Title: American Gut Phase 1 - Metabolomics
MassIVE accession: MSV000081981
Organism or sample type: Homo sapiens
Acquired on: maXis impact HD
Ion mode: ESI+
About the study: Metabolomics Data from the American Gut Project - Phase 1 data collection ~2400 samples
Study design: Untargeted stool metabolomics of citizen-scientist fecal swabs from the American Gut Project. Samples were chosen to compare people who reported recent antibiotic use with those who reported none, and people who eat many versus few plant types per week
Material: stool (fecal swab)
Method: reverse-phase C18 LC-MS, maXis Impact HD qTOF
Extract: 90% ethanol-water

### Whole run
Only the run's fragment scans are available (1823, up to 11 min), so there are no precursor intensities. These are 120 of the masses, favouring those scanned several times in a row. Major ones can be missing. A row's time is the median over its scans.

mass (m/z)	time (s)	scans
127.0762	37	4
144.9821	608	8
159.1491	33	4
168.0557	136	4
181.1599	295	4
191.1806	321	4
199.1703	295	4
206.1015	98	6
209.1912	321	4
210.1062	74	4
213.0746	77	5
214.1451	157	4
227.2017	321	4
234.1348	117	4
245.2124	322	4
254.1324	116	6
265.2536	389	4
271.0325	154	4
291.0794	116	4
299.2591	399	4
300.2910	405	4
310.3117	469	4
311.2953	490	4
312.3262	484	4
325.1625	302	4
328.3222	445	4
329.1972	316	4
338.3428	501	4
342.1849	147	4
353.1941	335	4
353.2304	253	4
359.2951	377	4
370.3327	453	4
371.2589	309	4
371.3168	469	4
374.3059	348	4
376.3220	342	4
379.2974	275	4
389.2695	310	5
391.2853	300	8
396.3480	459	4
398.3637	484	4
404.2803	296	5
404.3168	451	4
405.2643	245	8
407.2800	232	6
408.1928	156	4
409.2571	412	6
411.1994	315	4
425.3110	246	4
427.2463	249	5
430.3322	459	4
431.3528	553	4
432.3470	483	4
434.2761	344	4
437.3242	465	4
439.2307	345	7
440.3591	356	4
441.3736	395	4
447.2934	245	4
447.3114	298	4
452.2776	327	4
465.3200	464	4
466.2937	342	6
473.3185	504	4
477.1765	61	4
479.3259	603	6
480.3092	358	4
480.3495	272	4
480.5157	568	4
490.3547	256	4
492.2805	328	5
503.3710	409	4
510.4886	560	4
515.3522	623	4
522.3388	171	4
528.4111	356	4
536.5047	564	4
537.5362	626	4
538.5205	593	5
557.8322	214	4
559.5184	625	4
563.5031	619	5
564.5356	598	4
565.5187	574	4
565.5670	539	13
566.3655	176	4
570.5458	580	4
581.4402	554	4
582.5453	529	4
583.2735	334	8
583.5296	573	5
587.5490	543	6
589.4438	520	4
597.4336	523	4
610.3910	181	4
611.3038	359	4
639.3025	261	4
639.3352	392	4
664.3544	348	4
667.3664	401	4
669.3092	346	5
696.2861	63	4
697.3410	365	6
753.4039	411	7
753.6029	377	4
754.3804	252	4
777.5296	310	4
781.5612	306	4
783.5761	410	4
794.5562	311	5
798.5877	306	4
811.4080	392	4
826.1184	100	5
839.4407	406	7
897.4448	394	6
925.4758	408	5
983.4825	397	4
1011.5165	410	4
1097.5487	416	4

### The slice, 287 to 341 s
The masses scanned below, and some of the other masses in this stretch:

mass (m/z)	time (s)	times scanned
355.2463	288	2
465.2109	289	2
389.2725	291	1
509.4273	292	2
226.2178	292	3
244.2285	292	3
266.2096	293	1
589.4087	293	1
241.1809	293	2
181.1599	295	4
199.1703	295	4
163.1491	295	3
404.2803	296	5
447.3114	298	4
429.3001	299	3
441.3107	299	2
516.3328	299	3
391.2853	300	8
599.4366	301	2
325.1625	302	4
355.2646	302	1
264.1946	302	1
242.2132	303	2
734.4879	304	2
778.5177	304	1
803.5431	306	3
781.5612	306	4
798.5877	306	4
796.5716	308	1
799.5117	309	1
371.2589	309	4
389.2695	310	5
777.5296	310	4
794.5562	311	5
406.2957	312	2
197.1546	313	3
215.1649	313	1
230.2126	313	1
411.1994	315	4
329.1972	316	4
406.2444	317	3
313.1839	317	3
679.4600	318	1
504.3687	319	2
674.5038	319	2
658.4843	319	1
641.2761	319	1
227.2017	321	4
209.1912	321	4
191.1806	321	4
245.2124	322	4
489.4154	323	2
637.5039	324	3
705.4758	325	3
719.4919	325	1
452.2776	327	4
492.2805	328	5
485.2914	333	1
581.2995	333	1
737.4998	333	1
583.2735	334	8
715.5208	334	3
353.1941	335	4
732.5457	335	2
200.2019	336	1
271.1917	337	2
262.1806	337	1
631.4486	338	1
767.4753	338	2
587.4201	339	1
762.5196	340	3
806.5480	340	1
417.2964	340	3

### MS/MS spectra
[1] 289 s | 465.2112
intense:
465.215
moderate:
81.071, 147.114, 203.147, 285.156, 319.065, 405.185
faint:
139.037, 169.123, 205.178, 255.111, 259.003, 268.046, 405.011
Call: Tentative composition C22H34NaO9+. This scan alone may not settle the call.

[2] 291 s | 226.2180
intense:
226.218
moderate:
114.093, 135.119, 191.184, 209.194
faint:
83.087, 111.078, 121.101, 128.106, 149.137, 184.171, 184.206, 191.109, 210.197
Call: Tentative composition C14H28NO+. This scan alone may not settle the call.

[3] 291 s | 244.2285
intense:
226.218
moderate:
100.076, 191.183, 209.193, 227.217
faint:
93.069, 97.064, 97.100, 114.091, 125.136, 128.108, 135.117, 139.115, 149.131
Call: C14H30NO2+; most likely C14H29NO2 as [M+H]+. No structure assigned. Confidence 0.81.
Annotated peaks:
  93.069: C7H9+
  97.064: C6H9O+
  97.100: C7H13+
  100.076: C5H10NO+
  114.091: C6H12NO+
  128.108: C7H14NO+
  209.193: C14H25O+ loss of H2O + NH3
  226.218: C14H28NO+ loss of H2O
Possible structures for C14H29NO2 [M+H]+ (probability):
  3-hydroxytetradecanamide, CCCCCCCCCCCC(O)CC(N)=O, p=39%
  5-hydroxytetradecanamide, CCCCCCCCCC(O)CCCC(N)=O, p=4%
  something else, p=57%

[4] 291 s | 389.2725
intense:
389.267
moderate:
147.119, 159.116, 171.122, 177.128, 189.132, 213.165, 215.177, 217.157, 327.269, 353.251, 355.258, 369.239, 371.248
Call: Tentative composition C24H37O4+. This scan alone may not settle the call.

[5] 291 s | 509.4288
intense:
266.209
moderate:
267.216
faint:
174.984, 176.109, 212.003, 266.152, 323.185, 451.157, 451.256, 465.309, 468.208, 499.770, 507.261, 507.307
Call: C28H58N2NaO4+; most likely C14H29NO2 as [2M+Na]+. No structure assigned. This ion alone may not settle the call. Confidence 0.78.
Annotated peaks:
  176.109: C11H14NO+
  266.209: C14H29NNaO2+

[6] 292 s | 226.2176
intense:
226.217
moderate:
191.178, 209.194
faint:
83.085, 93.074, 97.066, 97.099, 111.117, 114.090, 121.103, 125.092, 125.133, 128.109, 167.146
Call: Tentative composition C14H28NO+.

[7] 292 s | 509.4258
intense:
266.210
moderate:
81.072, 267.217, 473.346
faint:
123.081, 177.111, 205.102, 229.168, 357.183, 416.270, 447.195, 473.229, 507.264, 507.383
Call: C28H58N2NaO4+; most likely C14H29NO2 as [2M+Na]+. No structure assigned. This ion alone may not settle the call. Confidence 0.75.
Annotated peaks:
  81.072: C6H9+
  123.081: C8H11O+
  266.210: C14H29NNaO2+

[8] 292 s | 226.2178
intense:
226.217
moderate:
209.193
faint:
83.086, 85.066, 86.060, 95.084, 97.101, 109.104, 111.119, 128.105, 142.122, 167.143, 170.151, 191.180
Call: Tentative composition C14H28NO+.

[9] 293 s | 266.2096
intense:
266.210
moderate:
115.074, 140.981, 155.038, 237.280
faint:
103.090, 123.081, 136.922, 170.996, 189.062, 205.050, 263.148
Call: Comes out with scan 3, and together they fit one molecule, C14H29NO2, as [M+H]+ there and [M+Na]+ here. The ion is then C14H29NNaO2+.

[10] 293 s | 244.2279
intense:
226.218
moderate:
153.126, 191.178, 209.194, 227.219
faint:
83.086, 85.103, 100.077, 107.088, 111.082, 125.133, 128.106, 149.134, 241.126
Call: C14H30NO2+; most likely C14H29NO2 as [M+H]+. No structure assigned. Confidence 0.82.
Annotated peaks:
  83.086: C6H11+
  85.103: C6H13+
  100.077: C5H10NO+
  107.088: C8H11+
  111.082: C7H11O+
  125.133: C9H17+
  149.134: C11H17+
  226.218: C14H28NO+ loss of H2O
Possible structures for C14H29NO2 [M+H]+ (probability):
  3-hydroxytetradecanamide, CCCCCCCCCCCC(O)CC(N)=O, p=39%
  5-hydroxytetradecanamide, CCCCCCCCCC(O)CCCC(N)=O, p=4%
  something else, p=57%

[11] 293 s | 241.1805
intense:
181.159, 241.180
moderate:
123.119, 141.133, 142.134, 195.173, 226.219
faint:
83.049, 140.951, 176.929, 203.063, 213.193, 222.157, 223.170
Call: Tentative composition C14H25O3+.

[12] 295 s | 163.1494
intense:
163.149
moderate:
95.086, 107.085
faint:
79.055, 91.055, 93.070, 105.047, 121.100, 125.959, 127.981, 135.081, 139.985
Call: Ion formula C12H19+; adduct and structure open. Possibly formed in the source. Confidence 1.00.
Annotated peaks:
  79.055: C6H7+ loss of C6H12
  91.055: C7H7+ loss of C5H12
  93.070: C7H9+ loss of C5H10
  95.086: C7H11+ loss of C5H8
  107.085: C8H11+ loss of C4H8
  121.100: C9H13+ loss of C3H6
  163.149: C12H19+ precursor

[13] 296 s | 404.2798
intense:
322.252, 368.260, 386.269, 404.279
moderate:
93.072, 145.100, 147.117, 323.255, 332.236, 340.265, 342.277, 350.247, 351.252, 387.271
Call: Ion formula C24H38NO4+; adduct and structure open. Confidence 1.00.
Annotated peaks:
  147.117: C11H15+
  340.265: C23H34NO+ loss of CH2O2 + H2O
  368.260: C24H34NO2+ loss of 2 H2O
  386.269: C24H36NO3+ loss of H2O
  404.279: C24H38NO4+ precursor

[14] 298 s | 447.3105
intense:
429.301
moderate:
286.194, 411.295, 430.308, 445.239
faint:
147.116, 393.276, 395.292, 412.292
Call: Ion formula C27H43O5+; adduct and structure open. Confidence 0.97.
Annotated peaks:
  147.116: C11H15+
  411.295: C27H39O3+ loss of 2 H2O
  429.301: C27H41O4+ loss of H2O

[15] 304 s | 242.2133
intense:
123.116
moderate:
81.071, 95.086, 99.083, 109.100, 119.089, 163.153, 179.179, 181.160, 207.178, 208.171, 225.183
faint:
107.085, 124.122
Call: Ion formula C14H28NO2+; adduct and structure open. Confidence 0.92.
Annotated peaks:
  81.071: C6H9+
  95.086: C7H11+
  107.085: C8H11+
  109.100: C8H13+
  123.116: C9H15+
  179.179: C13H23+ loss of CH5NO2
  181.160: C12H21O+ loss of C2H7NO
  208.171: C13H22NO+

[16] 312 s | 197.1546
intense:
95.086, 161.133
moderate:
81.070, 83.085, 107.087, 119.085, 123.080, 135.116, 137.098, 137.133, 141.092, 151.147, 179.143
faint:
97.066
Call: Ion formula C12H21O2+; adduct and structure open. Confidence 1.00.
Annotated peaks:
  81.070: C6H9+
  83.085: C6H11+
  95.086: C7H11+
  97.066: C6H9O+
  107.087: C8H11+ loss of C4H10O2
  119.085: C9H11+
  123.080: C8H11O+ loss of C4H10O
  135.116: C10H15+ loss of C2H6O2
  137.098: C9H13O+ loss of C3H8O
  137.133: C10H17+ loss of C2H4O2
  141.092: C8H13O2+ loss of C4H8
  161.133: C12H17+ loss of 2 H2O
  179.143: C12H19O+ loss of H2O

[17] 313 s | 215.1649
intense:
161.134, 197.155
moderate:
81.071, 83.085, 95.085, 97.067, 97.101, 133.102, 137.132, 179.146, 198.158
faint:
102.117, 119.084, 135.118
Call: C12H23O3+; most likely C12H22O3 as [M+H]+. No structure assigned. Confidence 0.97.
Annotated peaks:
  81.071: C6H9+
  83.085: C6H11+
  95.085: C7H11+
  97.067: C6H9O+
  97.101: C7H13+
  135.118: C10H15+
  137.132: C10H17+ loss of C2H6O3
  161.134: C12H17+ loss of 3 H2O
  197.155: C12H21O2+ loss of H2O

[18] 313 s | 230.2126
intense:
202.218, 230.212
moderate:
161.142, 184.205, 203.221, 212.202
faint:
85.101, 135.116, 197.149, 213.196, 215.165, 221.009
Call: C13H28NO2+; most likely C13H27NO2 as [M+H]+. No structure assigned. Confidence 0.95.
Annotated peaks:
  85.101: C6H13+
  184.205: C12H26N+ loss of CH2O2
  202.218: C12H28NO+ loss of CO
  212.202: C13H26NO+ loss of H2O
  230.212: C13H28NO2+ precursor

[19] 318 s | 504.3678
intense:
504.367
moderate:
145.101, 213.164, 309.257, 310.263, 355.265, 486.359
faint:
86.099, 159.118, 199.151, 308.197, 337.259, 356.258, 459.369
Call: Ion formula C30H50NO5+; adduct and structure open. Confidence 0.91.
Annotated peaks:
  145.101: C11H13+
  159.118: C12H15+
  199.151: C15H19+
  213.164: C16H21+
  309.257: C23H33+
  355.265: C24H35O2+
  486.359: C30H48NO4+ loss of H2O
  504.367: C30H50NO5+ precursor

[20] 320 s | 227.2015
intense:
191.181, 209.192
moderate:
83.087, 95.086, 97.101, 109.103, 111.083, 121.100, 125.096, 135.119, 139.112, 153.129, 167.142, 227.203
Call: Ion formula C14H27O2+; adduct and structure open. Confidence 1.00.
Annotated peaks:
  83.087: C6H11+
  95.086: C7H11+
  97.101: C7H13+
  109.103: C8H13+
  111.083: C7H11O+
  121.100: C9H13+
  125.096: C8H13O+
  139.112: C9H15O+ loss of C5H12O
  153.129: C10H17O+ loss of C4H10O
  167.142: C11H19O+ loss of C3H8O
  191.181: C14H23+ loss of 2 H2O
  209.192: C14H25O+ loss of H2O
  227.203: C14H27O2+ precursor

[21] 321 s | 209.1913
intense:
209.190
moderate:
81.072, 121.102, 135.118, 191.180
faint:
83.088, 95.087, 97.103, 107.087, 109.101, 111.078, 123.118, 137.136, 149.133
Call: Ion formula C14H25O+; adduct and structure open. Confidence 0.99.
Annotated peaks:
  83.088: C6H11+
  95.087: C7H11+
  97.103: C7H13+
  107.087: C8H11+
  109.101: C8H13+
  121.102: C9H13+ loss of C5H12O
  123.118: C9H15+ loss of C5H10O
  135.118: C10H15+ loss of C4H10O
  149.133: C11H17+ loss of C3H8O
  191.180: C14H23+ loss of H2O
  209.190: C14H25O+ precursor

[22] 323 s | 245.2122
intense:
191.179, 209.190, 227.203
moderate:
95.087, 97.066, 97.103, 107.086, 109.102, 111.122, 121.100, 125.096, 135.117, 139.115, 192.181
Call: Level 3: related to the [M+H]+ ion of 3-hydroxylauric acid, CCCCCCCCCC(O)CC(=O)O, with +C2H4 (+28.0313 Da). Formula C14H28O3, [M+H]+. Probably C2H4 more (chain two carbons longer, or two methyls); the site is not known. The scaffold is a hypothesis.
Annotated peaks:
  95.087: C7H11+
  97.066: C6H9O+
  97.103: C7H13+
  107.086: C8H11+
  109.102: C8H13+
  125.096: C8H13O+
  191.179: C14H23+ loss of 3 H2O
  209.190: C14H25O+ loss of 2 H2O
  227.203: C14H27O2+ loss of H2O

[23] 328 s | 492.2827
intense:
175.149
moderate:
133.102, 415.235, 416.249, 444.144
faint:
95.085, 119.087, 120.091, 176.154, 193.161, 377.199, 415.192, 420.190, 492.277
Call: Tentative composition C23H42NO10+. Confidence 0.55.
Annotated peaks:
  95.085: C7H11+
  119.087: C9H11+
  175.149: C13H19+
  193.161: C13H21O+
  377.199: C21H29O6+
  415.235: C21H35O8+ loss of C2H7NO2
  416.249: C17H38NO10+ loss of C6H4
  420.190: C18H30NO10+ loss of C5H12

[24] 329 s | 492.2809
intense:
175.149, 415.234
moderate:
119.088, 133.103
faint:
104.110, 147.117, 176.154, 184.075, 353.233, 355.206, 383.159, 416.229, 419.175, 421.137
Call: C23H42NO10+; most likely C23H38O10 as [M+NH4]+. No structure assigned. Confidence 0.81. Class: Carboxylic acids and derivatives.
Annotated peaks:
  119.088: C9H11+
  147.117: C11H15+
  175.149: C13H19+
  184.075: C12H10NO+
  353.233: C20H33O5+
  415.234: C21H35O8+ loss of C2H7NO2
  416.229: C20H34NO8+ loss of C3H8O2
Possible structures for C23H38O10 [M+NH4]+ (probability):
  (4,6,7,9-tetraacetyloxy-5-propyldecan-2-yl) acetate, CCCC(C(CC(C)OC(C)=O)OC(C)=O)C(OC(C)=O)C(CC(C)OC(C)=O)OC(C)=O, p=9%
  CCCC(CC(CC(CC(CC(C)OC(C)=O)OC(C)=O)OC(C)=O)OC(C)=O)OC(C)=O (in silico), p=5%
  something else, p=86%

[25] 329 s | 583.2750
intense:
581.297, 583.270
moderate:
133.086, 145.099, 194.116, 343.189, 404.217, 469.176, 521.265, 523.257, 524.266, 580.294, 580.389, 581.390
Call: Tentative composition C27H44NaO12+. This scan alone may not settle the call.

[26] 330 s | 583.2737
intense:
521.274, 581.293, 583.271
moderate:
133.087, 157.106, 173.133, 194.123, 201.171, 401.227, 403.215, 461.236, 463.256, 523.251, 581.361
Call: Tentative composition C27H44NaO12+. This scan alone may not settle the call.

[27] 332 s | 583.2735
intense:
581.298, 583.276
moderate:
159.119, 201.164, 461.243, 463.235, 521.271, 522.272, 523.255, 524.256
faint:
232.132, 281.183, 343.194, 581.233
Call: Tentative composition C27H44NaO12+. This scan alone may not settle the call. Confidence 0.80.
Annotated peaks:
  159.119: C12H15+
  461.243: C22H37O10+
  521.271: C26H42NaO9+ loss of CH2O3
  523.255: C25H40NaO10+ loss of C2H4O2
  583.276: C27H44NaO12+ precursor

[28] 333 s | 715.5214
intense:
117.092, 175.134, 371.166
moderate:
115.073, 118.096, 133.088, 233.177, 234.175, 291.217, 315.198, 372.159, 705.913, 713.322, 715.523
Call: Tentative composition C36H75O13+. Confidence 0.78.
Annotated peaks:
  117.092: C6H13O2+
  175.134: C9H19O3+
  233.177: C12H25O4+
  291.217: C15H31O5+
  315.198: C20H27O3+
  715.523: C36H75O13+ precursor

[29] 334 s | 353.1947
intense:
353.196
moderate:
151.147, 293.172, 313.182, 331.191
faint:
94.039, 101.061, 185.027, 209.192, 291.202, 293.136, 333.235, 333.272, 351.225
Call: Tentative composition C17H30NaO6+. This scan alone may not settle the call.

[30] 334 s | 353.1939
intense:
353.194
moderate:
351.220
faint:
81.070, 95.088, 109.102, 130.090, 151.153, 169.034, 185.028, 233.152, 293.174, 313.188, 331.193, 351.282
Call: Tentative composition C17H30NaO6+. This scan alone may not settle the call.

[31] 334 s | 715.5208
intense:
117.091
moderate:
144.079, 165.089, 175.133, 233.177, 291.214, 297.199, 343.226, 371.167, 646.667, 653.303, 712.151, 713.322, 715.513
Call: Tentative composition C36H75O13+. Confidence 0.66.
Annotated peaks:
  117.091: C6H13O2+
  175.133: C9H19O3+
  233.177: C12H25O4+
  291.214: C22H27+
  343.226: C22H31O3+

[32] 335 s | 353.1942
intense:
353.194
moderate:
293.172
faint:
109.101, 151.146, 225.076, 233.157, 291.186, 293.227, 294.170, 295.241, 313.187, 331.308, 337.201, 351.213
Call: Tentative composition C17H30NaO6+.

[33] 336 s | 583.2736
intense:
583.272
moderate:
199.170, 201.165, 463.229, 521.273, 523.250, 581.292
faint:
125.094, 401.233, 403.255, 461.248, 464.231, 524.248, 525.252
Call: Tentative composition C27H44NaO12+. This scan alone may not settle the call. Confidence 0.82.
Annotated peaks:
  125.094: C6H14NaO+
  199.170: C12H23O2+
  201.165: C15H21+
  463.229: C23H36NaO8+
  521.273: C26H42NaO9+ loss of CH2O3
  523.250: C25H40NaO10+ loss of C2H4O2
  583.272: C27H44NaO12+ precursor

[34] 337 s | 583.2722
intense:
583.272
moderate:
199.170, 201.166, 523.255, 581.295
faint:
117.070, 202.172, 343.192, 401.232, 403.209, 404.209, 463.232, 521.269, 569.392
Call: Tentative composition C27H44NaO12+. Confidence 0.58.
Annotated peaks:
  199.170: C12H23O2+
  201.166: C15H21+
  343.192: C19H28NaO4+
  403.209: C21H32NaO6+
  523.255: C25H40NaO10+ loss of C2H4O2
  583.272: C27H44NaO12+ precursor

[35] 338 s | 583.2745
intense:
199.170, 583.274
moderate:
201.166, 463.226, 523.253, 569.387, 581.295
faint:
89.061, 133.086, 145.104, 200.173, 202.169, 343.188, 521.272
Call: Tentative composition C27H44NaO12+. Confidence 0.58.
Annotated peaks:
  89.061: C4H9O2+
  199.170: C12H23O2+
  201.166: C15H21+
  343.188: C19H28NaO4+
  521.272: C26H42NaO9+ loss of CH2O3
  523.253: C25H40NaO10+ loss of C2H4O2
  583.274: C27H44NaO12+ precursor

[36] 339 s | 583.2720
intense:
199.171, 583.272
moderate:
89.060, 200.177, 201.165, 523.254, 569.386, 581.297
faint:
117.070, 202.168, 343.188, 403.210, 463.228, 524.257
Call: Tentative composition C27H44NaO12+. Confidence 0.58.
Annotated peaks:
  89.060: C4H9O2+
  117.070: C9H9+
  199.171: C12H23O2+
  201.165: C15H21+
  343.188: C19H28NaO4+
  403.210: C21H32NaO6+
  523.254: C25H40NaO10+ loss of C2H4O2
  583.272: C27H44NaO12+ precursor

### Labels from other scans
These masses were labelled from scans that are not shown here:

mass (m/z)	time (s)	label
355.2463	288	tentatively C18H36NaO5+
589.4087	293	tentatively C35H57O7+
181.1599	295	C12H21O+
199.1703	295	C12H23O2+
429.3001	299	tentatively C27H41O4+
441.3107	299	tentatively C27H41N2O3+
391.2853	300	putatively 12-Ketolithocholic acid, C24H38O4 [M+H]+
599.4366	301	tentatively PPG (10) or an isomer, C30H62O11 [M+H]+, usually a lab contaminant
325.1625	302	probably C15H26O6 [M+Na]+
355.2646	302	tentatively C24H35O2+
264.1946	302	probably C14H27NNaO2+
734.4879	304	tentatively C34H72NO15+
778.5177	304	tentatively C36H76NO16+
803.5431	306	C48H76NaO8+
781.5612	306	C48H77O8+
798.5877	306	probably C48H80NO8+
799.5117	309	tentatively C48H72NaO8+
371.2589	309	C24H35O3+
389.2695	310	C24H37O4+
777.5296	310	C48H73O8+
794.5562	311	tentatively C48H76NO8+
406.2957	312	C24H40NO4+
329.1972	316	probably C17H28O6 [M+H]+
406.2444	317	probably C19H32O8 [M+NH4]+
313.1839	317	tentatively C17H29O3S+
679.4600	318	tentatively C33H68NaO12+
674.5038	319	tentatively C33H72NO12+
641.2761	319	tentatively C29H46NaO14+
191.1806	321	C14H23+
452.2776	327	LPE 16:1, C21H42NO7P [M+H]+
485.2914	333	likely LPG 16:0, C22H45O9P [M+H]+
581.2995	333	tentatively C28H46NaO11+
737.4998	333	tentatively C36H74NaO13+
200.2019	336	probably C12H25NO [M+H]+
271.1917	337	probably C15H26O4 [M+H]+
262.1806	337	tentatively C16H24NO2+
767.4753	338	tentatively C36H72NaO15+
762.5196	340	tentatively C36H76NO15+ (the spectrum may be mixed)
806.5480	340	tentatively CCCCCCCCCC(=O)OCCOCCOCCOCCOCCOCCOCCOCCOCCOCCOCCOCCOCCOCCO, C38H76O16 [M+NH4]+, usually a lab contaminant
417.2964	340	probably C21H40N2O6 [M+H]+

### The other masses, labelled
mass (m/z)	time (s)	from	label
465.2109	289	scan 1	tentatively C22H34NaO9+
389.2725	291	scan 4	tentatively C24H37O4+
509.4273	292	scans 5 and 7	probably C14H29NO2 [2M+Na]+
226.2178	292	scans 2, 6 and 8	tentatively C14H28NO+
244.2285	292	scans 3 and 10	probably C14H29NO2 [M+H]+
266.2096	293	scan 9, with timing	probably [M+Na]+ of the molecule that gives 244.2285 (C14H29NO2)
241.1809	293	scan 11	tentatively C14H25O3+
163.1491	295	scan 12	C12H19+
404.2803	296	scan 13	C24H38NO4+
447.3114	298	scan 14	C27H43O5+
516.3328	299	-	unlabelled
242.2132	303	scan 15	C14H28NO2+
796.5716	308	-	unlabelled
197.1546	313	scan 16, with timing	probably [M+H-H2O]+ of the molecule that gives 215.1649 (C12H22O3)
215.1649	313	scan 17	probably C12H22O3 [M+H]+
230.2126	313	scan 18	probably C13H27NO2 [M+H]+
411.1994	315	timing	probably [M+Na]+ of the molecule that gives 406.2444 (C19H32O8)
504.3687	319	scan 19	C30H50NO5+
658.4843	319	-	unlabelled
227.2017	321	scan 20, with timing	probably [M+H-H2O]+ of the molecule that gives 245.2124 (C14H28O3)
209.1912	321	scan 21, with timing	probably [M+H-2H2O]+ of the molecule that gives 245.2124 (C14H28O3)
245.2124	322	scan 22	probably C14H28O3 [M+H]+
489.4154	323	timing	probably [2M+H]+ of the molecule that gives 245.2124 (C14H28O3)
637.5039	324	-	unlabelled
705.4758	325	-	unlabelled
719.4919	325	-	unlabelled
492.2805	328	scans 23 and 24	probably C23H38O10 [M+NH4]+
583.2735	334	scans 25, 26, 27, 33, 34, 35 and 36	tentatively C27H44NaO12+
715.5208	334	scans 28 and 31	tentatively C36H75O13+
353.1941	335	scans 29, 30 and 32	tentatively C17H30NaO6+
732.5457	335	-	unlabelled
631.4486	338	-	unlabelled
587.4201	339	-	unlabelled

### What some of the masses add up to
- At 292 s, 2 masses probably come from one molecule, C14H29NO2: 244.2285 [M+H]+ and 266.2096 [M+Na]+.
- At 313 s, 2 masses probably come from one molecule, C12H22O3: 215.1649 [M+H]+ and 197.1546 [M+H-H2O]+.
- At 317 s, 2 masses probably come from one molecule, C19H32O8: 406.2444 [M+NH4]+ and 411.1994 [M+Na]+.
- At 322 s, 4 masses probably come from one molecule, C14H28O3: 245.2124 [M+H]+, 227.2017 [M+H-H2O]+, 209.1912 [M+H-2H2O]+ and 489.4154 [2M+H]+.